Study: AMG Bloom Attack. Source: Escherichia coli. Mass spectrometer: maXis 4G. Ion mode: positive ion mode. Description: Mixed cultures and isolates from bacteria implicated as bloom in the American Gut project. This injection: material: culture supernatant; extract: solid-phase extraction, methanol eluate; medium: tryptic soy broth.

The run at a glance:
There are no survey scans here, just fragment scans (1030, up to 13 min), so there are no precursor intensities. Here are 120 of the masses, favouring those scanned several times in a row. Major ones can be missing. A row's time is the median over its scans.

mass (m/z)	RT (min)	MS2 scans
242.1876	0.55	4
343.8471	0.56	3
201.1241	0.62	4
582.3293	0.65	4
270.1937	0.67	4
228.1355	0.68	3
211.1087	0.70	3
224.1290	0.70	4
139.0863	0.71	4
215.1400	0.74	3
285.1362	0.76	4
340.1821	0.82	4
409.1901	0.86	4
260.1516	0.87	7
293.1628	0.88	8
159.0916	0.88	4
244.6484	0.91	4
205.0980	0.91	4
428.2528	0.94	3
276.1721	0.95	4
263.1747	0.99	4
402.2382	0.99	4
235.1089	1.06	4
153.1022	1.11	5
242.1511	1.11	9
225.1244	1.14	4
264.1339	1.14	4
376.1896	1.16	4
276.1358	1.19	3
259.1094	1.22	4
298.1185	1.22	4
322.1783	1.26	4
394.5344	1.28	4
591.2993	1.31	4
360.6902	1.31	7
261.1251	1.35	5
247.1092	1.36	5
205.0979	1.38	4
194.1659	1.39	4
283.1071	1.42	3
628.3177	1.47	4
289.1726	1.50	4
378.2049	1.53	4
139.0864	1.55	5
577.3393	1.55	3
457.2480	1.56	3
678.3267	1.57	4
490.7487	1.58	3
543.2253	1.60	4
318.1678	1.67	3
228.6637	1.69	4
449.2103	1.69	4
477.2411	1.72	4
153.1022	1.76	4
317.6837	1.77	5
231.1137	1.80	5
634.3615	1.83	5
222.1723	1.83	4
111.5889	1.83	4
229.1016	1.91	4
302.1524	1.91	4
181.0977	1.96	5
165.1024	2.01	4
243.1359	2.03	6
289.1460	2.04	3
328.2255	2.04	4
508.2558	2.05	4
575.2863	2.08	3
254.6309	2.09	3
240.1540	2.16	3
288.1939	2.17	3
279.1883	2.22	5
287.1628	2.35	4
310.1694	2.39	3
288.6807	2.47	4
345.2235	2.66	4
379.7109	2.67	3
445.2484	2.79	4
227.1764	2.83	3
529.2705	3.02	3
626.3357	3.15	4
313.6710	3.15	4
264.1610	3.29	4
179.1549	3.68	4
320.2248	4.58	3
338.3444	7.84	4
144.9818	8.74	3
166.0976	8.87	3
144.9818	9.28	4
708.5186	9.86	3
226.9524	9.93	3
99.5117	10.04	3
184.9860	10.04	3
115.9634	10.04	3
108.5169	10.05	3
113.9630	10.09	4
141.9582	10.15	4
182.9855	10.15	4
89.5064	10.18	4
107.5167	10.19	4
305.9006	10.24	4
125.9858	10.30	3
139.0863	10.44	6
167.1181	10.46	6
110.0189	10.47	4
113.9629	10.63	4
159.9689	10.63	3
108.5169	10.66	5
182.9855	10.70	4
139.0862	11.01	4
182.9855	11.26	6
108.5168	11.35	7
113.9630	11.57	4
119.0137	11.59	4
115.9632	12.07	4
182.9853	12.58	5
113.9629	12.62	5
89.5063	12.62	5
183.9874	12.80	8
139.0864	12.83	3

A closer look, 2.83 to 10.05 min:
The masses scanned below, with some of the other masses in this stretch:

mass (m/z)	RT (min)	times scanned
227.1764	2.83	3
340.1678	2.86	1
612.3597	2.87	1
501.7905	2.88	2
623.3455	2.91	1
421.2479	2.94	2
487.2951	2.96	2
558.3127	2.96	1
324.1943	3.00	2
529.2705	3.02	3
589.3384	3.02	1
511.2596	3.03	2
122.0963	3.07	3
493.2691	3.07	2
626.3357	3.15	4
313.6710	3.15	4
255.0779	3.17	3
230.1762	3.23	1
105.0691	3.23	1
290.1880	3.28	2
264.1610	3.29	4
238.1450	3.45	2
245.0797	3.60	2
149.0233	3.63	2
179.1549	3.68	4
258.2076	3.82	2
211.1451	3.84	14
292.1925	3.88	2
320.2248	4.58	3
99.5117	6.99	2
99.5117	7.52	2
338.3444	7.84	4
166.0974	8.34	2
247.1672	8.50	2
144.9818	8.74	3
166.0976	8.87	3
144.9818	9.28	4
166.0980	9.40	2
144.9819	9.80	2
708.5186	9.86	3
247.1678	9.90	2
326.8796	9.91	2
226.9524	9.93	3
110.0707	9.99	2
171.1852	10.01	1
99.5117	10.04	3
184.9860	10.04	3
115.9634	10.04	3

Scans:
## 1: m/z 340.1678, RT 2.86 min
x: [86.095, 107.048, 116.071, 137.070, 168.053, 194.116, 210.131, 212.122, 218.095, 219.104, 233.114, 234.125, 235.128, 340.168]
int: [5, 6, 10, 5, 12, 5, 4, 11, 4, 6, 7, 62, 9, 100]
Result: Tentative composition C19H22N3O3+. (p = 0.55).
Peaks: 86.095: C5H12N+; 107.048: C7H7O+; 116.071: C5H10NO2+; 137.070: C7H9N2O+; 194.116: C11H16NO2+ loss of C8H6N2O; 218.095: C16H12N+ loss of C3H10N2O3; 340.168: precursor

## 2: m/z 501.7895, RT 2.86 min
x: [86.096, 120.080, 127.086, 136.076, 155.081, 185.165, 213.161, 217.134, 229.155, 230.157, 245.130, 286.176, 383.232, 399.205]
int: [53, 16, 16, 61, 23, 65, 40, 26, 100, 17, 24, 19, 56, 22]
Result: Fragments with one fitting formula: 86.096 C5H12N+.

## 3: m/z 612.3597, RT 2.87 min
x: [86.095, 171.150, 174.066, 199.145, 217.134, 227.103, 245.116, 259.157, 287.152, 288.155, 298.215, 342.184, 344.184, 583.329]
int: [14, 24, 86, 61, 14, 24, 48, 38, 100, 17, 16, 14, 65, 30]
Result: Fragments with one fitting formula: 86.095 C5H12N+.

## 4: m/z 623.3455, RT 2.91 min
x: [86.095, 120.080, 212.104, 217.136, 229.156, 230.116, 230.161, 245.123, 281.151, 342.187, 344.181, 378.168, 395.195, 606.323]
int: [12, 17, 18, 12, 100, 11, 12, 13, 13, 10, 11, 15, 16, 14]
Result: Tentative composition C29H47N6O9+. (p = 0.68).
Peaks: 86.095: C5H12N+; 120.080: C8H10N+; 230.116: C14H16NO2+; 245.123: C9H17N4O4+; 344.181: C15H26N3O6+; 378.168: C18H24N3O6+; 395.195: C18H27N4O6+

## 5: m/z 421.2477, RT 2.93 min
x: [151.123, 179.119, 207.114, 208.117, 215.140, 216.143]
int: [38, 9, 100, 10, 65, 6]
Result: Ion C21H33N4O5+, likely [M+H]+ of C21H32N4O5; structure open. (p = 0.84). Likely class: Carboxylic acids and derivatives.
Peaks: 151.123: C9H15N2+; 179.119: C10H15N2O+; 207.114: C11H15N2O2+; 215.140: C10H19N2O3+

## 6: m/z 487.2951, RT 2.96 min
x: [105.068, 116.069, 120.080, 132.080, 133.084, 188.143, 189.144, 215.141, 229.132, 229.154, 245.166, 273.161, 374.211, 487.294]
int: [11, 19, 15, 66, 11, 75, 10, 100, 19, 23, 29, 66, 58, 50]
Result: Ion C26H39N4O5+, likely [M+H]+ of C26H38N4O5; structure open. (p = 0.75).
Peaks: 105.068: C8H9+; 120.080: C8H10N+; 132.080: C9H10N+; 188.143: C13H18N+; 229.132: C14H17N2O+; 229.154: C11H21N2O3+; 245.166: C15H21N2O+; 273.161: C16H21N2O2+; 374.211: C25H28NO2+; 487.294: precursor

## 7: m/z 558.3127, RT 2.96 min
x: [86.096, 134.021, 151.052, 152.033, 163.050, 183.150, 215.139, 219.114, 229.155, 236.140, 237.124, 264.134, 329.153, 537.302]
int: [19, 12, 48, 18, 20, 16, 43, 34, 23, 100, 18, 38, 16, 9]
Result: Fragments with one fitting formula: 86.096 C5H12N+.

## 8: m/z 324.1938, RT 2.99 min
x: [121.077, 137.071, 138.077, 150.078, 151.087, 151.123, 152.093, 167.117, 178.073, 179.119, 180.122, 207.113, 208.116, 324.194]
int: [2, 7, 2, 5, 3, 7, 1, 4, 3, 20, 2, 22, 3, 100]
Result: Ion C16H26N3O4+, likely [M+H]+ of C16H25N3O4; structure open. (p = 0.99).
Peaks: 121.077: C7H9N2+; 137.071: C7H9N2O+ loss of C9H17NO3; 151.087: C8H11N2O+ loss of C8H15NO3; 151.123: C9H15N2+ loss of C7H11NO4; 167.117: C9H15N2O+ loss of C7H11NO3; 179.119: C10H15N2O+ loss of C6H11NO3; 207.113: C11H15N2O2+ loss of C5H11NO2; 324.194: precursor

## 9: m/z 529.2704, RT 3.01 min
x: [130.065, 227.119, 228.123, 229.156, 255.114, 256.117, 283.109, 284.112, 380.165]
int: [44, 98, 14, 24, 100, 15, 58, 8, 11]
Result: Tentative composition C27H37N4O7+. Another ion of the same compound would help confirm this. (p = 0.64).
Peaks: 130.065: C9H8N+; 227.119: C14H15N2O+; 380.165: C26H22NO2+

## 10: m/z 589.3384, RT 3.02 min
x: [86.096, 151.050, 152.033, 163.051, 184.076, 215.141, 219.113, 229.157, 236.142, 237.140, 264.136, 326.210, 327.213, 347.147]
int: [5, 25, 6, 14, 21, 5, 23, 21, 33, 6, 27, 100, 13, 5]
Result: Ion C29H45N6O7+, likely [M+H]+ of C29H44N6O7; structure open. (p = 0.93).
Peaks: 86.096: C5H12N+; 151.050: C7H7N2O2+; 152.033: C7H6NO3+; 163.051: C8H7N2O2+; 184.076: C12H10NO+; 219.113: C12H15N2O2+; 229.157: C16H21O+; 236.142: C17H18N+; 237.140: C16H17N2+

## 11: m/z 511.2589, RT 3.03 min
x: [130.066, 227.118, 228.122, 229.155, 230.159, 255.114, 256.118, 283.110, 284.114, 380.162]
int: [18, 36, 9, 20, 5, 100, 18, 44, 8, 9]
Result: Ion C27H35N4O6+, likely [M+H]+ of C27H34N4O6; structure open. (p = 0.94).
Peaks: 130.066: C9H8N+; 227.118: C14H15N2O+; 229.155: C11H21N2O3+; 283.110: C16H15N2O3+

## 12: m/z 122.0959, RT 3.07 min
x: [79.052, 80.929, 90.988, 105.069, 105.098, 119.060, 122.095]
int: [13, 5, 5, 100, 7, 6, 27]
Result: The ion is C8H12N+. (p = 0.99).
Peaks: 105.069: C8H9+ loss of NH3; 122.095: precursor

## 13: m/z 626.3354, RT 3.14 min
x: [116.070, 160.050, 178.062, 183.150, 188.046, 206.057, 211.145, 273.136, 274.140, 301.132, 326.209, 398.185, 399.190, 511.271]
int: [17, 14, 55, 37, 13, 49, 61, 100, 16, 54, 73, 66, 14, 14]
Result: Ion C31H44N7O7+, likely [M+H]+ of C31H43N7O7; structure open. (p = 0.96).
Peaks: 116.070: C5H10NO2+; 160.050: C8H6N3O+; 178.062: C8H8N3O2+; 183.150: C10H19N2O+; 188.046: C9H6N3O2+; 211.145: C11H19N2O2+

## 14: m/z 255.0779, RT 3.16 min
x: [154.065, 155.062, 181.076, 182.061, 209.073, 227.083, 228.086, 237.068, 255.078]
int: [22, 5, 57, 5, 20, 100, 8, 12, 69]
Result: Ion C14H11N2O3+, likely [M+H]+ of C14H10N2O3; structure open. (p = 0.97).
Peaks: 154.065: C11H8N+ loss of C3H3NO3; 181.076: C12H9N2+ loss of C2H2O3; 182.061: C12H8NO+ loss of C2H3NO2; 227.083: C13H11N2O2+ loss of CO; 255.078: precursor
Ranked candidates for C14H10N2O3 [M+H]+: 9H-Pyrido(3,4-b)indole-3-carboxylic acid, 1-acetyl-, CC(=O)c1nc(C(=O)O)cc2c1[nH]c1ccccc12: 0.15; O=C(O)c1cc2c([nH]c3ccccc32)c(C=CO)n1 (in silico): 0.10; not listed: 0.75

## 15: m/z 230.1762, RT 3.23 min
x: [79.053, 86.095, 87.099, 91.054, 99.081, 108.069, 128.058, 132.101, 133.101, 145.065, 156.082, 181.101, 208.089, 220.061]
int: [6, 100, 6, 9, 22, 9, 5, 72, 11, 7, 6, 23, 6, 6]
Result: Ion C12H24NO3+, likely [M+H]+ of C12H23NO3; structure open. (p = 0.95).
Peaks: 79.053: C6H7+; 86.095: C5H12N+ loss of C7H12O3; 91.054: C7H7+; 99.081: C6H11O+ loss of C6H13NO2; 132.101: C6H14NO2+ loss of C6H10O; 133.101: C10H13+

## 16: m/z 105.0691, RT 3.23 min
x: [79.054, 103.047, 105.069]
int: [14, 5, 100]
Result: The ion is C8H9+. (p = 1.00).
Peaks: 79.054: C6H7+ loss of C2H2; 105.069: precursor

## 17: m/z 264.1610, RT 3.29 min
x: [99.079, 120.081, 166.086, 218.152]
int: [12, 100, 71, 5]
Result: C15H21NO3, seen as [M+H]+. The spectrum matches Phe-C6:0, CCCCCC(=O)NC(Cc1ccccc1)C(=O)O (MSI level 2).
Peaks: 99.079: C6H11O+ (*C(=O)CCCCC); 120.081: C8H10N+ phenylalanine immonium; 166.086: C9H12NO2+ (*NC(Cc1ccccc1)C(=O)O); 218.152: C14H20NO+ loss of CH2O2

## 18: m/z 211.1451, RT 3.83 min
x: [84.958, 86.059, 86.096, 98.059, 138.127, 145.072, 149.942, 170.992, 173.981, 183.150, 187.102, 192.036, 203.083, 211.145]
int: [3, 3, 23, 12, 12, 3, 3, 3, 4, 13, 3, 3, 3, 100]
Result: The ion is C11H19N2O2+. (p = 0.98).
Peaks: 86.059: C4H8NO+ loss of C7H11NO; 86.096: C5H12N+ loss of C6H7NO2; 98.059: C5H8NO+ loss of C6H11NO; 138.127: C9H16N+ loss of C2H3NO2; 183.150: C10H19N2O+ loss of CO; 211.145: precursor
Ranked candidates for C11H18N2O2 [M+H]+: Cyclo(proline-leucine), CC(C)CC1NC(=O)C2CCCN2C1=O: 0.20; not listed: 0.80

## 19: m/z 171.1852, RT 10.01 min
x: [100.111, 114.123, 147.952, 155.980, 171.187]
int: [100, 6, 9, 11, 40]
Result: Ion C10H23N2+, likely [M+H]+ of C10H22N2; structure open. (p = 0.92). Likely class: Organonitrogen compounds.
Peaks: 100.111: C6H14N+ loss of C4H9N; 171.187: precursor

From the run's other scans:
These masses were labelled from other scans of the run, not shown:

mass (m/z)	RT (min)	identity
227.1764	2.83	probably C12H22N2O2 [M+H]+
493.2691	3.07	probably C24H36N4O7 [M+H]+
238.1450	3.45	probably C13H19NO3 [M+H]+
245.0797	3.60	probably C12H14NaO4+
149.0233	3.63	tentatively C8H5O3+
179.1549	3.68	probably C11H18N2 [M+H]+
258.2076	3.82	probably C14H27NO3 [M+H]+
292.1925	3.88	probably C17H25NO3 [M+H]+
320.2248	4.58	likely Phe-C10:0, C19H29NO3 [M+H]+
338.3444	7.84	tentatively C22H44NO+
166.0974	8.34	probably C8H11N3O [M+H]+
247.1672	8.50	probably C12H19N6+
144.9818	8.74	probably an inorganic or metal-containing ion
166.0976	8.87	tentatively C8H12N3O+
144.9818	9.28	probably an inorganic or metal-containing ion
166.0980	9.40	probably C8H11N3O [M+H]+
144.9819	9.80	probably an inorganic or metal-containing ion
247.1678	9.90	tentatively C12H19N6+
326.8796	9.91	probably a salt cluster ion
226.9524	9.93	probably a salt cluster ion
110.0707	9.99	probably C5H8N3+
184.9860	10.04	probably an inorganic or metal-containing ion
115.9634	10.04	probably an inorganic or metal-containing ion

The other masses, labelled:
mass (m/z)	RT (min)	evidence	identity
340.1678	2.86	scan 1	tentatively C19H22N3O3+
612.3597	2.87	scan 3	no label
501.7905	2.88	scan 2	no label
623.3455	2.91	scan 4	tentatively C29H47N6O9+
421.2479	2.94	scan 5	probably C21H32N4O5 [M+H]+
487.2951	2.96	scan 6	probably C26H38N4O5 [M+H]+
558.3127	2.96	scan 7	no label
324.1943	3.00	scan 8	probably C16H25N3O4 [M+H]+
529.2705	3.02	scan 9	tentatively C27H37N4O7+
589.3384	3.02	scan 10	probably C29H44N6O7 [M+H]+
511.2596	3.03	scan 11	probably C27H34N4O6 [M+H]+
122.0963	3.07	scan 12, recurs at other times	C8H12N+ (perhaps background, or a peak's tail)
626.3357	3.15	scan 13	probably C31H43N7O7 [M+H]+
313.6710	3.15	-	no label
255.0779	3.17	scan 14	probably C14H10N2O3 [M+H]+
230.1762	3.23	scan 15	probably C12H23NO3 [M+H]+
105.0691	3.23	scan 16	C8H9+
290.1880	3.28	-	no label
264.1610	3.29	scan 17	putatively Phe-C6:0, C15H21NO3 [M+H]+
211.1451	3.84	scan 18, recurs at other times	C11H19N2O2+ (perhaps background, or a peak's tail)
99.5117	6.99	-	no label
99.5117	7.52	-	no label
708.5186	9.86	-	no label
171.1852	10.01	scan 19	probably C10H22N2 [M+H]+
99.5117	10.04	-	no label